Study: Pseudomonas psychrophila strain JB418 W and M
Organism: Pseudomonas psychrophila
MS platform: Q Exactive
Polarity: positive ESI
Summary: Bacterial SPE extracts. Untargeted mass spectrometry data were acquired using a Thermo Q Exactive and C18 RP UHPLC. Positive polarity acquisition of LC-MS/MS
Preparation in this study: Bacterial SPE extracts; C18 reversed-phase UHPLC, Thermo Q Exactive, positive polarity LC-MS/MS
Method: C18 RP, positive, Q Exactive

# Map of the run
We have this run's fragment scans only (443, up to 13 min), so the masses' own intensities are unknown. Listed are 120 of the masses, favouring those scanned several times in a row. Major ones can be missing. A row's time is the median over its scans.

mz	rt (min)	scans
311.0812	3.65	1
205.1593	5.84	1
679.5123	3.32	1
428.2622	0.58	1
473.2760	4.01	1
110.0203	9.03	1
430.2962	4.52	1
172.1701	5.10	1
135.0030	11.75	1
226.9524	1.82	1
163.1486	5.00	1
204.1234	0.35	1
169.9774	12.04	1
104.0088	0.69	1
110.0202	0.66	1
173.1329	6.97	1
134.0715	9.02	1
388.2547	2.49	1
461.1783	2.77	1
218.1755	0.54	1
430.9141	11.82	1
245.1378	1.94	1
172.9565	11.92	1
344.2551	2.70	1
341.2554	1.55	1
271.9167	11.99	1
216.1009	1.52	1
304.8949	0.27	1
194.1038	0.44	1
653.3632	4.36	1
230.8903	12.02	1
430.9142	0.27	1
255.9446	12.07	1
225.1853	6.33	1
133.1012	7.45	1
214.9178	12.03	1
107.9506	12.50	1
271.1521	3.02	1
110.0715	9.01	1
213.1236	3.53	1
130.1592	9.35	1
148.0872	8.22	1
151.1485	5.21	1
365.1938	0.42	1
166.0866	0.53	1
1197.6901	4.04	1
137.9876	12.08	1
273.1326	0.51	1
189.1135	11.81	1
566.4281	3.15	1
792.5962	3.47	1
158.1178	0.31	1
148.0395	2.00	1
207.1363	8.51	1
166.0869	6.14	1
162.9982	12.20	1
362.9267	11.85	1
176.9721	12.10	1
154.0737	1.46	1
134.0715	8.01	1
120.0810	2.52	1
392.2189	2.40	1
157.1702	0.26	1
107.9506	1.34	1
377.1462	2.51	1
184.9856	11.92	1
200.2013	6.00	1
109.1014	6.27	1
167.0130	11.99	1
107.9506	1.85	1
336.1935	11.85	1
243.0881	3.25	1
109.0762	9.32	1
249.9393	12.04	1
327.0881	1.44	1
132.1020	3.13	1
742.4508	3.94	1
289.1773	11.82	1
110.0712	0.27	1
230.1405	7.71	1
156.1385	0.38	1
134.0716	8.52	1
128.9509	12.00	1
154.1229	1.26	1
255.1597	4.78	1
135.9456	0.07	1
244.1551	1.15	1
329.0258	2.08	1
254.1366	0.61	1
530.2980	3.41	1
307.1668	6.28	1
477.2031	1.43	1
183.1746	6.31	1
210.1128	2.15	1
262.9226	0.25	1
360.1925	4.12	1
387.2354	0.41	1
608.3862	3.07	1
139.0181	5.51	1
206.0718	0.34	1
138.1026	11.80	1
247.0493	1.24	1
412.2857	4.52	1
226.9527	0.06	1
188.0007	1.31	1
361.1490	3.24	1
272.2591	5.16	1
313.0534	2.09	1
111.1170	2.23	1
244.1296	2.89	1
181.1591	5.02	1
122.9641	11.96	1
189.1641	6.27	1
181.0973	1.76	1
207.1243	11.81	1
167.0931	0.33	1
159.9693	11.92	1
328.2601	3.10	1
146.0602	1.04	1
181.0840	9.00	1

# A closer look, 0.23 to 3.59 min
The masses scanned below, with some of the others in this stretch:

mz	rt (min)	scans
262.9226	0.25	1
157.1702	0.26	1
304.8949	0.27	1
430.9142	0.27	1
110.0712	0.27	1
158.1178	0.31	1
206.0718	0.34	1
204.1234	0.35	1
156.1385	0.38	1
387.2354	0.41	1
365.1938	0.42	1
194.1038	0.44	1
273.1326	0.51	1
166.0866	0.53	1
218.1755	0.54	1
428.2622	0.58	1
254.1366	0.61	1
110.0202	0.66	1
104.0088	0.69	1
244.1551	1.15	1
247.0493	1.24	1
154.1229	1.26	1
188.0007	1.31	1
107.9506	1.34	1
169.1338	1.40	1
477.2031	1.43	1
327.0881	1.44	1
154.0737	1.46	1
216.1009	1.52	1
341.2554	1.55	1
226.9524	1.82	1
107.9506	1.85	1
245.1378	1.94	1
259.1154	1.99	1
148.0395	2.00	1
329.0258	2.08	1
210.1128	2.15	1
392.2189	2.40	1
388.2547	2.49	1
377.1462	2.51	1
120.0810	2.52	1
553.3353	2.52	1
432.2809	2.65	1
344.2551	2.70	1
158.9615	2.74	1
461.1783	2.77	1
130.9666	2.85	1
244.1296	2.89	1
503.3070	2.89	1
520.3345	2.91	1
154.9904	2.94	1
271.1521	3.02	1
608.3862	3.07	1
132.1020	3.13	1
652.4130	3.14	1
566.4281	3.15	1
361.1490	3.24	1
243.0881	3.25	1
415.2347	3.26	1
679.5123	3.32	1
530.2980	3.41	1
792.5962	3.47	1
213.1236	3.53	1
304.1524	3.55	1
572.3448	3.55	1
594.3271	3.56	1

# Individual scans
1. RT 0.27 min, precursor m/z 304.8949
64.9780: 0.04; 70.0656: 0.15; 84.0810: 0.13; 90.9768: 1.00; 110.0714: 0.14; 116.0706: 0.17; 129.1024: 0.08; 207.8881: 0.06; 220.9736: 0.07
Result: Small ions: 84.0810 C5H10N+, 70.0656 C4H8N+.

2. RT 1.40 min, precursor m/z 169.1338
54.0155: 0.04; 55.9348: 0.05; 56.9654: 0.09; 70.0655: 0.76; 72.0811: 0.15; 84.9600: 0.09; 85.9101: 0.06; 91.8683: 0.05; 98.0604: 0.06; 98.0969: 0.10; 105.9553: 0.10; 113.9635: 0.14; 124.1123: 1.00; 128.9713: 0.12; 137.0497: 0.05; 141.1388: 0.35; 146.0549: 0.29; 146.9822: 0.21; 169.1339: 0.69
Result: The ion is C9H17N2O+. A better scan would help confirm this. Confidence 0.97.
Peak formulas, by exact mass: 169.1339 = C9H17N2O+ precursor; 141.1388 = C8H17N2+ (CO lost); 124.1123 = C8H14N+ (CH3NO lost); 98.0969 = C6H12N+ (C3H5NO lost); 98.0604 = C5H8NO+ (C4H9N lost); 72.0811 = C4H10N+ (C5H7NO lost); 70.0655 = C4H8N+ (C5H9NO lost)

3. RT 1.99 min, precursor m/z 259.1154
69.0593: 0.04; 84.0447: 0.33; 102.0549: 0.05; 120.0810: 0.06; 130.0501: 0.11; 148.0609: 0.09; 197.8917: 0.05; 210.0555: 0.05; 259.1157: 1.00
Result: Small ions: 120.0810 C8H10N+, 102.0549 C4H8NO2+, 84.0447 C4H6NO+.

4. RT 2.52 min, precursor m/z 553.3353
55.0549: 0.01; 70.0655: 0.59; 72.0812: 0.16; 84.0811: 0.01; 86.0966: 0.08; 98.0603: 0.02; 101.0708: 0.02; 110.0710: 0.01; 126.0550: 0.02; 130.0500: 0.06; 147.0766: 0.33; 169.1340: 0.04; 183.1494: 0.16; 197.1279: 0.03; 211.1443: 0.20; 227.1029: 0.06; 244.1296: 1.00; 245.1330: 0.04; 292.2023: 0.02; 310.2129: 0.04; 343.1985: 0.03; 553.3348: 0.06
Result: [M+H]+ of C26H44N6O7; a weak lead is CC(C)CC(N)C(=O)N1CCCC1C(=O)NC(C(=O)N1CCCC1C(=O)NC(CCC(N)=O)C(=O)O)C(C)C or something close to it. Confidence 0.55.
Peak formulas, by exact mass: 553.3348 = C26H45N6O7+ precursor; 310.2129 = C16H28N3O3+; 244.1296 = C10H18N3O4+; 227.1029 = C10H15N2O4+; 211.1443 = C11H19N2O2+; 183.1494 = C10H19N2O+; 169.1340 = C9H17N2O+; 147.0766 = C5H11N2O3+; 130.0500 = C5H8NO3+; 86.0966 = C5H12N+; 72.0812 = C4H10N+; 70.0655 = C4H8N+

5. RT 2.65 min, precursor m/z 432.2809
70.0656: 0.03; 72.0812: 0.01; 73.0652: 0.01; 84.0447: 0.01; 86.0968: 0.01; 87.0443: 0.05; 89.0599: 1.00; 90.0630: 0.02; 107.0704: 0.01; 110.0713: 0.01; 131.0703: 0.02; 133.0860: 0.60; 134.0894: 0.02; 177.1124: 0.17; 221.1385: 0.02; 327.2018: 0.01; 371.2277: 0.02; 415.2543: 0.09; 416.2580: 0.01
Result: [M+NH4]+ of C18H38O10, probably Nonaethylene glycol, OCCOCCOCCOCCOCCOCCOCCOCCOCCO. Confidence 0.88. Likely class: Organooxygen compounds.
Peak formulas, by exact mass: 415.2543 = C18H39O10+ (NH3 lost); 177.1124 = C8H17O4+ from *CCOCCOCCOCCO; 133.0860 = C6H13O3+ from *CCOCCOCCO; 89.0599 = C4H9O2+ from *CCOCCO; 87.0443 = C4H7O2+
Possible structures for C18H38O10 [M+NH4]+ (probability): Nonaethylene glycol, OCCOCCOCCOCCOCCOCCOCCOCCOCCO, p=0.88; something else, p=0.12

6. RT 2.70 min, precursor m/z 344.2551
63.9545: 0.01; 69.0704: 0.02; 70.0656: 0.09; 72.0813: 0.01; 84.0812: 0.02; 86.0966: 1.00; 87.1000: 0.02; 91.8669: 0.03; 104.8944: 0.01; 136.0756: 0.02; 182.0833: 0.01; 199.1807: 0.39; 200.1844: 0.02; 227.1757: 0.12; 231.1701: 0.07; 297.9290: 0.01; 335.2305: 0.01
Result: Likely formula C17H33N3O4 ([M+H]+, ion C17H34N3O4+). Confidence 0.99.
Peak formulas, by exact mass: 231.1701 = C11H23N2O3+ (C6H11NO lost); 227.1757 = C12H23N2O2+ (C5H11NO2 lost); 199.1807 = C11H23N2O+ (C6H11NO3 lost); 86.0966 = C5H12N+; 70.0656 = C4H8N+
Possible structures for C17H33N3O4 [M+H]+ (probability): Ile-Ile-Val, CCC(C)C(N)C(=O)NC(C(=O)NC(C(=O)O)C(C)C)C(C)CC, p=0.18; Leu-Ile-Val, CCC(C)C(NC(=O)C(N)CC(C)C)C(=O)NC(C(=O)O)C(C)C, p=0.07; Ile-Leu-Val, CCC(C)C(N)C(=O)NC(CC(C)C)C(=O)NC(C(=O)O)C(C)C, p=0.07; Leu-Leu-Val, CC(C)CC(N)C(=O)NC(CC(C)C)C(=O)NC(C(=O)O)C(C)C, p=0.05; something else, p=0.63

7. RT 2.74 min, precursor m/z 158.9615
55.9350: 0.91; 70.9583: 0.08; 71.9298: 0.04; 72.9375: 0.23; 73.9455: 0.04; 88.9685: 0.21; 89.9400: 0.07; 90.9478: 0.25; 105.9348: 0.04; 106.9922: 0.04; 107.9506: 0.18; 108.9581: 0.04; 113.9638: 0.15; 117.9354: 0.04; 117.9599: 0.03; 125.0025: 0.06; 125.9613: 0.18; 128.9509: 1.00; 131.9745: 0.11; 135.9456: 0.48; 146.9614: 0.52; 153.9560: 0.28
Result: Reads as salt cluster ion. Confidence 0.80.

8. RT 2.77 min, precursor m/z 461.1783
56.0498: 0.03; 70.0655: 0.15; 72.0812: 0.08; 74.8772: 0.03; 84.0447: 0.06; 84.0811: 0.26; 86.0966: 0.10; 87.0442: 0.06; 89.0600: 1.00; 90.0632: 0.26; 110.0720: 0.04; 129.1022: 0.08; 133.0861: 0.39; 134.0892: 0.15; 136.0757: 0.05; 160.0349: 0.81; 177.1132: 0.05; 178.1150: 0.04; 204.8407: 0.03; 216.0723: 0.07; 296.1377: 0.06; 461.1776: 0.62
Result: Small ions: 136.0757 C8H10NO+, 133.0861 C6H13O3+, 129.1022 C6H13N2O+, 89.0600 C4H9O2+, 87.0442 C4H7O2+, 86.0966 C5H12N+, 84.0811 C5H10N+, 84.0447 C4H6NO+, 72.0812 C4H10N+, 70.0655 C4H8N+.

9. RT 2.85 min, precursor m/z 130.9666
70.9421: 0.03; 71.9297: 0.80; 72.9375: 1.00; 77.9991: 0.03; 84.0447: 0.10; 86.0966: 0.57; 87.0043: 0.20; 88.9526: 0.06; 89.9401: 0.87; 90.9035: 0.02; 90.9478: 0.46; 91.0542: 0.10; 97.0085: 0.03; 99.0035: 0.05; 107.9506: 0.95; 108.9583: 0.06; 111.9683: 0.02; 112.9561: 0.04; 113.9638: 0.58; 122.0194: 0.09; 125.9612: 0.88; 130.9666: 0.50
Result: Probably not a sample metabolite as such: iron adduct ion, FeC2H5NO2+. Confidence 0.97.

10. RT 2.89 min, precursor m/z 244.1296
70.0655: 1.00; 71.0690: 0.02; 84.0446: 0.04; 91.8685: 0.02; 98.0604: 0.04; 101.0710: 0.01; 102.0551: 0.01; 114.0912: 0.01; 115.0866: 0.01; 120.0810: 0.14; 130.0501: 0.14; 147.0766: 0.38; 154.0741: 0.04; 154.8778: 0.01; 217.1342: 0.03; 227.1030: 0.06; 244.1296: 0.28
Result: [M+H]+ of C10H17N3O4; probably Pro-Gln, NC(=O)CCC(NC(=O)C1CCCN1)C(=O)O or a near isomer. Confidence 0.86. Likely class: Carboxylic acids and derivatives.
Peak formulas, by exact mass: 244.1296 = C10H18N3O4+ precursor; 227.1030 = C10H15N2O4+ (NH3 lost); 147.0766 = C5H11N2O3+ (C5H7NO lost); 130.0501 = C5H8NO3+ (C5H10N2O lost); 120.0810 = C8H10N+ (C2H8N2O4 lost); 70.0655 = C4H8N+ (C6H10N2O4 lost)
Possible structures for C10H17N3O4 [M+H]+ (probability): Pro-Gln, NC(=O)CCC(NC(=O)C1CCCN1)C(=O)O, p=0.49; something else, p=0.51

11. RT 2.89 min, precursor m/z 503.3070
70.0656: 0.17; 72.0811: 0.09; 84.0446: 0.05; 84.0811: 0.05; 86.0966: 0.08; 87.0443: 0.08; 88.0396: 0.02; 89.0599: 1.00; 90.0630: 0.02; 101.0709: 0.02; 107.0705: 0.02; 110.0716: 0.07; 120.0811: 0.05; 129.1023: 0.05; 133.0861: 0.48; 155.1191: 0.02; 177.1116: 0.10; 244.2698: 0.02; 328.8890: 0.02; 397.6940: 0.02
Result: Small ions: 133.0861 C6H13O3+, 110.0716 C5H8N3+, 89.0599 C4H9O2+, 87.0443 C4H7O2+, 86.0966 C5H12N+, 84.0446 C4H6NO+, 72.0811 C4H10N+, 70.0656 C4H8N+.

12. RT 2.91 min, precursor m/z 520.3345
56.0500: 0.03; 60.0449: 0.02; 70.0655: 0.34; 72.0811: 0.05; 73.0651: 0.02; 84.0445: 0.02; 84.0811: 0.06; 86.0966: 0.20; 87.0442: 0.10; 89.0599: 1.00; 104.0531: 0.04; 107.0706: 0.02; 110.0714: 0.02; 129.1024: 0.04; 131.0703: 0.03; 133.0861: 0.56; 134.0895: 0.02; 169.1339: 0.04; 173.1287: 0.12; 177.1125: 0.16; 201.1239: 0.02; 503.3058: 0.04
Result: Best ion formula, uncertain: C22H50NO12+. Confidence 0.81. Likely class: Organooxygen compounds.
Peak formulas, by exact mass: 177.1125 = C8H17O4+; 133.0861 = C6H13O3+; 89.0599 = C4H9O2+; 87.0442 = C4H7O2+

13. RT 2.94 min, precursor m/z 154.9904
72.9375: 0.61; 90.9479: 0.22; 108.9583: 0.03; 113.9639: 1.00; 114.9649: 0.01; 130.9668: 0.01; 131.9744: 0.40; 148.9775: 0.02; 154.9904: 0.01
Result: Reads as inorganic or metal-containing ion. Confidence 0.80.

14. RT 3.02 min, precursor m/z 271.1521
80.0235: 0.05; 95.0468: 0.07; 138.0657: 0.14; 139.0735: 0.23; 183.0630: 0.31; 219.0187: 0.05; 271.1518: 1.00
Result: Tentative formulas, best first: C12H24NaO5+, score 0.19.

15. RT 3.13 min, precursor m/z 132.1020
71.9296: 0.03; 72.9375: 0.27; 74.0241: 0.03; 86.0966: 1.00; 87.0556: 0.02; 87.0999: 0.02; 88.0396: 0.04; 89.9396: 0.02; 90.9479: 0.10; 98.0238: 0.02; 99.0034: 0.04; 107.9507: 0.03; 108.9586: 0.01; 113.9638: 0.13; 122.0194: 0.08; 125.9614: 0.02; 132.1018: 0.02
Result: [M+H]+ of C6H13NO2; a weak lead is Isoleucine, CCC(C)C(N)C(=O)O or something close to it. Confidence 0.60. Likely class: Carboxylic acids and derivatives.
Peak formulas, by exact mass: 132.1018 = C6H14NO2+ precursor; 86.0966 = C5H12N+ (CH2O2 lost)

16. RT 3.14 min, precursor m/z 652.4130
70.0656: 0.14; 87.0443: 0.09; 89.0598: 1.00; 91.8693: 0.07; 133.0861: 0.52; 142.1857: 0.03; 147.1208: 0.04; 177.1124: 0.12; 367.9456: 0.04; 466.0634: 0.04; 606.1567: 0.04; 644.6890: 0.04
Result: [M+NH4]+ of C28H58O15, probably HO-PEG14-OH, OCCOCCOCCOCCOCCOCCOCCOCCOCCOCCOCCOCCOCCOCCO. Confidence 0.84. Likely class: Organooxygen compounds.
Peak formulas, by exact mass: 177.1124 = C8H17O4+ from *CCOCCOCCOCCO; 133.0861 = C6H13O3+ from *CCOCCOCCO; 89.0598 = C4H9O2+ from *CCOCCO; 87.0443 = C4H7O2+
Possible structures for C28H58O15 [M+NH4]+ (probability): HO-PEG14-OH, OCCOCCOCCOCCOCCOCCOCCOCCOCCOCCOCCOCCOCCOCCO, p=0.84; something else, p=0.16

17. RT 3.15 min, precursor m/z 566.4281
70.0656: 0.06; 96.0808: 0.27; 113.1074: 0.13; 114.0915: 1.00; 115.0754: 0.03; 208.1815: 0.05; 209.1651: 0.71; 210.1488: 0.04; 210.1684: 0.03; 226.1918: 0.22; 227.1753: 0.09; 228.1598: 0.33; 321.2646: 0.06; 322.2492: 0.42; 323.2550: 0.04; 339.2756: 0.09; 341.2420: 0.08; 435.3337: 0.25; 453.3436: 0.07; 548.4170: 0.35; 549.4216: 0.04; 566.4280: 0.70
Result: [M+H]+ of C30H55N5O5; best candidate, uncertain: O=C1CCCCCNC(=O)CCCCCNC(=O)CCCCCNC(=O)CCCCCNC(=O)CCCCCN1. Confidence 0.58.
Peak formulas, by exact mass: 566.4280 = C30H56N5O5+ precursor; 548.4170 = C30H54N5O4+ (H2O lost); 453.3436 = C24H45N4O4+ (C6H11NO lost); 435.3337 = C24H43N4O3+ (C6H13NO2 lost); 339.2756 = C18H35N4O2+; 322.2492 = C18H32N3O2+; 228.1598 = C12H22NO3+; 227.1753 = C12H23N2O2+; 226.1918 = C12H24N3O+; 209.1651 = C12H21N2O+; 208.1815 = C12H22N3+; 114.0915 = C6H12NO+; 113.1074 = C6H13N2+; 96.0808 = C6H10N+; 70.0656 = C4H8N+
Possible structures for C30H55N5O5 [M+H]+ (probability): O=C1CCCCCNC(=O)CCCCCNC(=O)CCCCCNC(=O)CCCCCNC(=O)CCCCCN1, p=0.58; something else, p=0.42

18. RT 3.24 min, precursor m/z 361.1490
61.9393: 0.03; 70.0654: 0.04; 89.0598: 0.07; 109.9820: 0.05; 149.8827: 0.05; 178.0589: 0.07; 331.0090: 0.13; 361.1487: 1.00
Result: Small ions: 89.0598 C4H9O2+, 70.0654 C4H8N+.

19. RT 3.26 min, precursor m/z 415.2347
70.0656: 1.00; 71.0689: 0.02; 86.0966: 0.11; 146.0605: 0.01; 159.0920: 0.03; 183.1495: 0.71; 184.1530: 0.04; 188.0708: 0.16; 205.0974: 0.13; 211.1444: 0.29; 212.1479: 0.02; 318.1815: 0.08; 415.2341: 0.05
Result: Likely formula C22H30N4O4 ([M+H]+, ion C22H31N4O4+). Confidence 1.00.
Peak formulas, by exact mass: 415.2341 = C22H31N4O4+ precursor; 318.1815 = C17H24N3O3+ (C5H7NO lost); 211.1444 = C11H19N2O2+; 205.0974 = C11H13N2O2+; 188.0708 = C11H10NO2+; 183.1495 = C10H19N2O+; 86.0966 = C5H12N+; 70.0656 = C4H8N+
Possible structures for C22H30N4O4 [M+H]+ (probability): CC(C)CC(NC(=O)C1CCCN1)C(=O)NC(Cc1c[nH]c2ccccc12)C(=O)O, p=0.23; CCC(C)C(NC(=O)C1CCCN1)C(=O)NC(Cc1c[nH]c2ccccc12)C(=O)O, p=0.10; something else, p=0.67

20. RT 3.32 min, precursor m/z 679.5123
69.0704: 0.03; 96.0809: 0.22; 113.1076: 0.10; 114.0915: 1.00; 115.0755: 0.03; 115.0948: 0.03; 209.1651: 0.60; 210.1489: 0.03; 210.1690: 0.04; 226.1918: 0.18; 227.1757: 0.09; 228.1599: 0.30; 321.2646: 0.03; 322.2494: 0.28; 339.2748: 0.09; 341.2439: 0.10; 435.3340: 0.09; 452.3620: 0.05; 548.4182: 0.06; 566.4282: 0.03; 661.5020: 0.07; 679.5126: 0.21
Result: [M+H]+ of C36H66N6O6; best candidate, uncertain: O=C1CCCCCNC(=O)CCCCCNC(=O)CCCCCNC(=O)CCCCCNC(=O)CCCCCNC(=O)CCCCCN1. A better scan would help confirm this. Confidence 0.69.
Peak formulas, by exact mass: 679.5126 = C36H67N6O6+ precursor; 661.5020 = C36H65N6O5+ (H2O lost); 548.4182 = C30H54N5O4+ (C6H13NO2 lost); 435.3340 = C24H43N4O3+; 341.2439 = C18H33N2O4+; 322.2494 = C18H32N3O2+; 228.1599 = C12H22NO3+; 227.1757 = C12H23N2O2+; 226.1918 = C12H24N3O+; 209.1651 = C12H21N2O+; 114.0915 = C6H12NO+; 113.1076 = C6H13N2+; 96.0809 = C6H10N+
Possible structures for C36H66N6O6 [M+H]+ (probability): O=C1CCCCCNC(=O)CCCCCNC(=O)CCCCCNC(=O)CCCCCNC(=O)CCCCCNC(=O)CCCCCN1, p=0.69; something else, p=0.31

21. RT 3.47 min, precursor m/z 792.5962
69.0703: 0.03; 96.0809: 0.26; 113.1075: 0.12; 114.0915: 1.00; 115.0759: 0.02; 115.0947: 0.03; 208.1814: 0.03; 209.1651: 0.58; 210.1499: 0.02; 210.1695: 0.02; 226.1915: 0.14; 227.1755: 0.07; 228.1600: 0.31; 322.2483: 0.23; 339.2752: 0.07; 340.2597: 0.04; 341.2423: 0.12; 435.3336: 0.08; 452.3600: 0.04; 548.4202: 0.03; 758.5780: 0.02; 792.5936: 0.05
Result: Small ions: 114.0915 C6H12NO+, 113.1075 C6H13N2+, 96.0809 C6H10N+.

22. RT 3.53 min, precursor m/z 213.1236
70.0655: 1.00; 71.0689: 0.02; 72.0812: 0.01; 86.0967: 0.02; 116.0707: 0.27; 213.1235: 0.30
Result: [M+H]+ of C10H16N2O3; a weak lead is Pro-Pro, O=C(O)C1CCCN1C(=O)C1CCCN1 or something close to it. Confidence 0.51. Likely class: Carboxylic acids and derivatives.
Peak formulas, by exact mass: 213.1235 = C10H17N2O3+ precursor; 116.0707 = C5H10NO2+ (C5H7NO lost); 70.0655 = C4H8N+ (C6H9NO3 lost)
Possible structures for C10H16N2O3 [M+H]+ (probability): Pro-Pro, O=C(O)C1CCCN1C(=O)C1CCCN1, p=0.47; something else, p=0.53

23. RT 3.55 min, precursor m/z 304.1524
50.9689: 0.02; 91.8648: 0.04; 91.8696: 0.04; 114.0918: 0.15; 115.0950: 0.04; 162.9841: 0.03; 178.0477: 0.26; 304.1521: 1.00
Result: [M+Na]+ of C15H23NO4; a weak lead is Cycloheximide, CC1CC(C)C(=O)C(C(O)CC2CC(=O)NC(=O)C2)C1 or something close to it. Confidence 0.58.
Peak formulas, by exact mass: 304.1521 = C15H23NNaO4+ precursor; 178.0477 = C7H9NNaO3+ (C8H14O lost); 114.0918 = C6H12NO+ (C9H11NaO3 lost)
Possible structures for C15H23NO4 [M+Na]+ (probability): Cycloheximide, CC1CC(C)C(=O)C(C(O)CC2CC(=O)NC(=O)C2)C1, p=0.37; something else, p=0.63

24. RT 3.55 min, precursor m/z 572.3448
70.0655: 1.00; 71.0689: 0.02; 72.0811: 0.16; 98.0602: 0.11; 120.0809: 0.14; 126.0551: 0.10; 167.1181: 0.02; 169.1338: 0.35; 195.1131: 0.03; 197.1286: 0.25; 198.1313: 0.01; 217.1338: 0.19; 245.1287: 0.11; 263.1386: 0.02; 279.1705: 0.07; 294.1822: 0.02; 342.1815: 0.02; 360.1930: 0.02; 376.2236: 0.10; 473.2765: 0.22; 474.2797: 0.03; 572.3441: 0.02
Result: [M+H]+ of C30H45N5O6; a weak lead is CC(C)CC(NC(=O)C(Cc1ccccc1)NC(=O)C1CCCN1C(=O)C1CCCN1C(=O)C(N)C(C)C)C(=O)O or something close to it. Confidence 0.62. Likely class: Polypeptides.
Peak formulas, by exact mass: 572.3441 = C30H46N5O6+ precursor; 473.2765 = C25H37N4O5+ (C5H9NO lost); 376.2236 = C20H30N3O4+ (C10H16N2O2 lost); 279.1705 = C15H23N2O3+; 245.1287 = C14H17N2O2+; 217.1338 = C13H17N2O+; 197.1286 = C10H17N2O2+; 169.1338 = C9H17N2O+; 126.0551 = C6H8NO2+; 120.0809 = C8H10N+; 98.0602 = C5H8NO+; 72.0811 = C4H10N+; 70.0655 = C4H8N+

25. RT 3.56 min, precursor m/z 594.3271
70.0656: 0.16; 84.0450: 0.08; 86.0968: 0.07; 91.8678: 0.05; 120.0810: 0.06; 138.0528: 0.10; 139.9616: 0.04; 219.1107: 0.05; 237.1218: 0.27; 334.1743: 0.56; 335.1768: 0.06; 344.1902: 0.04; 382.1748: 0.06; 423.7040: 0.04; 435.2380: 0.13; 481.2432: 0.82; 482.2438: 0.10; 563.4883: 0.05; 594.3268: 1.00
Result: Elutes with scan 24, and together they fit one molecule, C30H45N5O6, as [M+H]+ there and [M+Na]+ here. [M+Na]+ of C30H45N5O6; a weak lead is CC(C)CC(NC(=O)C(Cc1ccccc1)NC(=O)C1CCCN1C(=O)C1CCCN1C(=O)C(N)C(C)C)C(=O)O or something close to it. Confidence 0.52. Likely class: Polypeptides.
Peak formulas, by exact mass: 594.3268 = C30H45N5NaO6+ precursor; 481.2432 = C24H34N4NaO5+ (C6H11NO lost); 435.2380 = C23H32N4NaO3+ (C7H13NO3 lost); 382.1748 = C19H25N3NaO4+; 344.1902 = C12H27N5NaO5+; 334.1743 = C15H25N3NaO4+; 237.1218 = C10H18N2NaO3+; 219.1107 = C10H16N2NaO2+; 138.0528 = C5H9NNaO2+; 120.0810 = C8H10N+; 86.0968 = C5H12N+; 84.0450 = C4H6NO+; 70.0656 = C4H8N+
Possible structures for C30H45N5O6 [M+Na]+ (probability): CC(C)CC(NC(=O)C(Cc1ccccc1)NC(=O)C1CCCN1C(=O)C1CCCN1C(=O)C(N)C(C)C)C(=O)O, p=0.37; CCC(C)C(NC(=O)C(Cc1ccccc1)NC(=O)C1CCCN1C(=O)C1CCCN1C(=O)C(N)C(C)C)C(=O)O (in silico), p=0.07; something else, p=0.56

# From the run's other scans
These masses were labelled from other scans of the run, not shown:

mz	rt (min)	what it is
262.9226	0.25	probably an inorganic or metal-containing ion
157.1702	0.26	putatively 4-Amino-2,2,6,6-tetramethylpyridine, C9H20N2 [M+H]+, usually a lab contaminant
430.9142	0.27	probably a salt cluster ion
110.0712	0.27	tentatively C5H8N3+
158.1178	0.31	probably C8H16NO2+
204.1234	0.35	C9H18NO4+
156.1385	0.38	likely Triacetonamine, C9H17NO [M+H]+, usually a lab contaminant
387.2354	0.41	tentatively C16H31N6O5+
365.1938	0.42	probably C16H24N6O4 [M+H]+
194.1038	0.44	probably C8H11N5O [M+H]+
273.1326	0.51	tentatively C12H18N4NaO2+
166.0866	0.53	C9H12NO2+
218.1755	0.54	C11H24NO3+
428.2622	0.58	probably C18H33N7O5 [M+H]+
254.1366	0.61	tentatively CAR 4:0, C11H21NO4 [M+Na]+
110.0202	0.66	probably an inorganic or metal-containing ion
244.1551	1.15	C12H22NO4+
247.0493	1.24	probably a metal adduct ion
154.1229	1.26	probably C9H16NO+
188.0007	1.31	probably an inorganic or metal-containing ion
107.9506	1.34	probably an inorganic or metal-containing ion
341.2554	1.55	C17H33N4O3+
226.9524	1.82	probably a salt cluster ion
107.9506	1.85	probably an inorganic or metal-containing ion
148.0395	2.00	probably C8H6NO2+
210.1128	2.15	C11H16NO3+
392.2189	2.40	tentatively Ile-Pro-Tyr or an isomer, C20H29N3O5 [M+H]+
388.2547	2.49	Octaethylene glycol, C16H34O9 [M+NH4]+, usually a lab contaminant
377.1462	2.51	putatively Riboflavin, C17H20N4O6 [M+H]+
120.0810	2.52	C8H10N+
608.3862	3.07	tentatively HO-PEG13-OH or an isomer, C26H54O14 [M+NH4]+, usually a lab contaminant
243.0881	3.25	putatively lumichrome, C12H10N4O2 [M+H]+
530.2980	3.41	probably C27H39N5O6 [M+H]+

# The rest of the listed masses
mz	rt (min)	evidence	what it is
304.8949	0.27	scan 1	not assigned
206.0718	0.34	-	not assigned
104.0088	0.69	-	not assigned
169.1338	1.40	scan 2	probably C9H17N2O+
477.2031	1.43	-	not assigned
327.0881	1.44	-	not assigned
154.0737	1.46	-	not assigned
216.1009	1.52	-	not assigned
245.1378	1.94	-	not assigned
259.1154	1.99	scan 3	not assigned
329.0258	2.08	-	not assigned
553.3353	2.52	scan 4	tentatively CC(C)CC(N)C(=O)N1CCCC1C(=O)NC(C(=O)N1CCCC1C(=O)NC(CCC(N)=O)C(=O)O)C(C)C or an isomer, C26H44N6O7 [M+H]+
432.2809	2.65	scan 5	likely Nonaethylene glycol, C18H38O10 [M+NH4]+, usually a lab contaminant
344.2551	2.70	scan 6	probably C17H33N3O4 [M+H]+
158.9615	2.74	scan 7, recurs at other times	probably a salt cluster ion (perhaps background, or a peak's tail)
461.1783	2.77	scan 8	not assigned
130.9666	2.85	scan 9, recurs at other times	probably an iron adduct ion (perhaps background, or a peak's tail)
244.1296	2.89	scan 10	likely Pro-Gln or an isomer, C10H17N3O4 [M+H]+
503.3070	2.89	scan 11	not assigned
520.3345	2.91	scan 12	tentatively C22H50NO12+
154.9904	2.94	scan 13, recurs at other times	probably an inorganic or metal-containing ion (perhaps background, or a peak's tail)
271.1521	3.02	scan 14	not assigned
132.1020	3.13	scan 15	tentatively Isoleucine or an isomer, C6H13NO2 [M+H]+
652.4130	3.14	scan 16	likely HO-PEG14-OH, C28H58O15 [M+NH4]+, usually a lab contaminant
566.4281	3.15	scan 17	tentatively O=C1CCCCCNC(=O)CCCCCNC(=O)CCCCCNC(=O)CCCCCNC(=O)CCCCCN1, C30H55N5O5 [M+H]+, usually a lab contaminant
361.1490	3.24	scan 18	not assigned
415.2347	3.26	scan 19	probably C22H30N4O4 [M+H]+
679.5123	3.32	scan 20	tentatively O=C1CCCCCNC(=O)CCCCCNC(=O)CCCCCNC(=O)CCCCCNC(=O)CCCCCNC(=O)CCCCCN1, C36H66N6O6 [M+H]+, usually a lab contaminant
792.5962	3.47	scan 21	not assigned
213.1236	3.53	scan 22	tentatively Pro-Pro or an isomer, C10H16N2O3 [M+H]+
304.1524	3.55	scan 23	tentatively Cycloheximide or an isomer, C15H23NO4 [M+Na]+
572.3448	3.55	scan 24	tentatively CC(C)CC(NC(=O)C(Cc1ccccc1)NC(=O)C1CCCN1C(=O)C1CCCN1C(=O)C(N)C(C)C)C(=O)O or an isomer, C30H45N5O6 [M+H]+
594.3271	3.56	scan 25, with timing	probably [M+Na]+ of the molecule that gives 572.3448 (C30H45N5O6)

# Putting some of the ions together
- At 3.55 min, 2 masses probably come from one molecule, tentatively CC(C)CC(NC(=O)C(Cc1ccccc1)NC(=O)C1CCCN1C(=O)C1CCCN1C(=O)C(N)C(C)C)C(=O)O or an isomer (C30H45N5O6): 572.3448 [M+H]+ and 594.3271 [M+Na]+.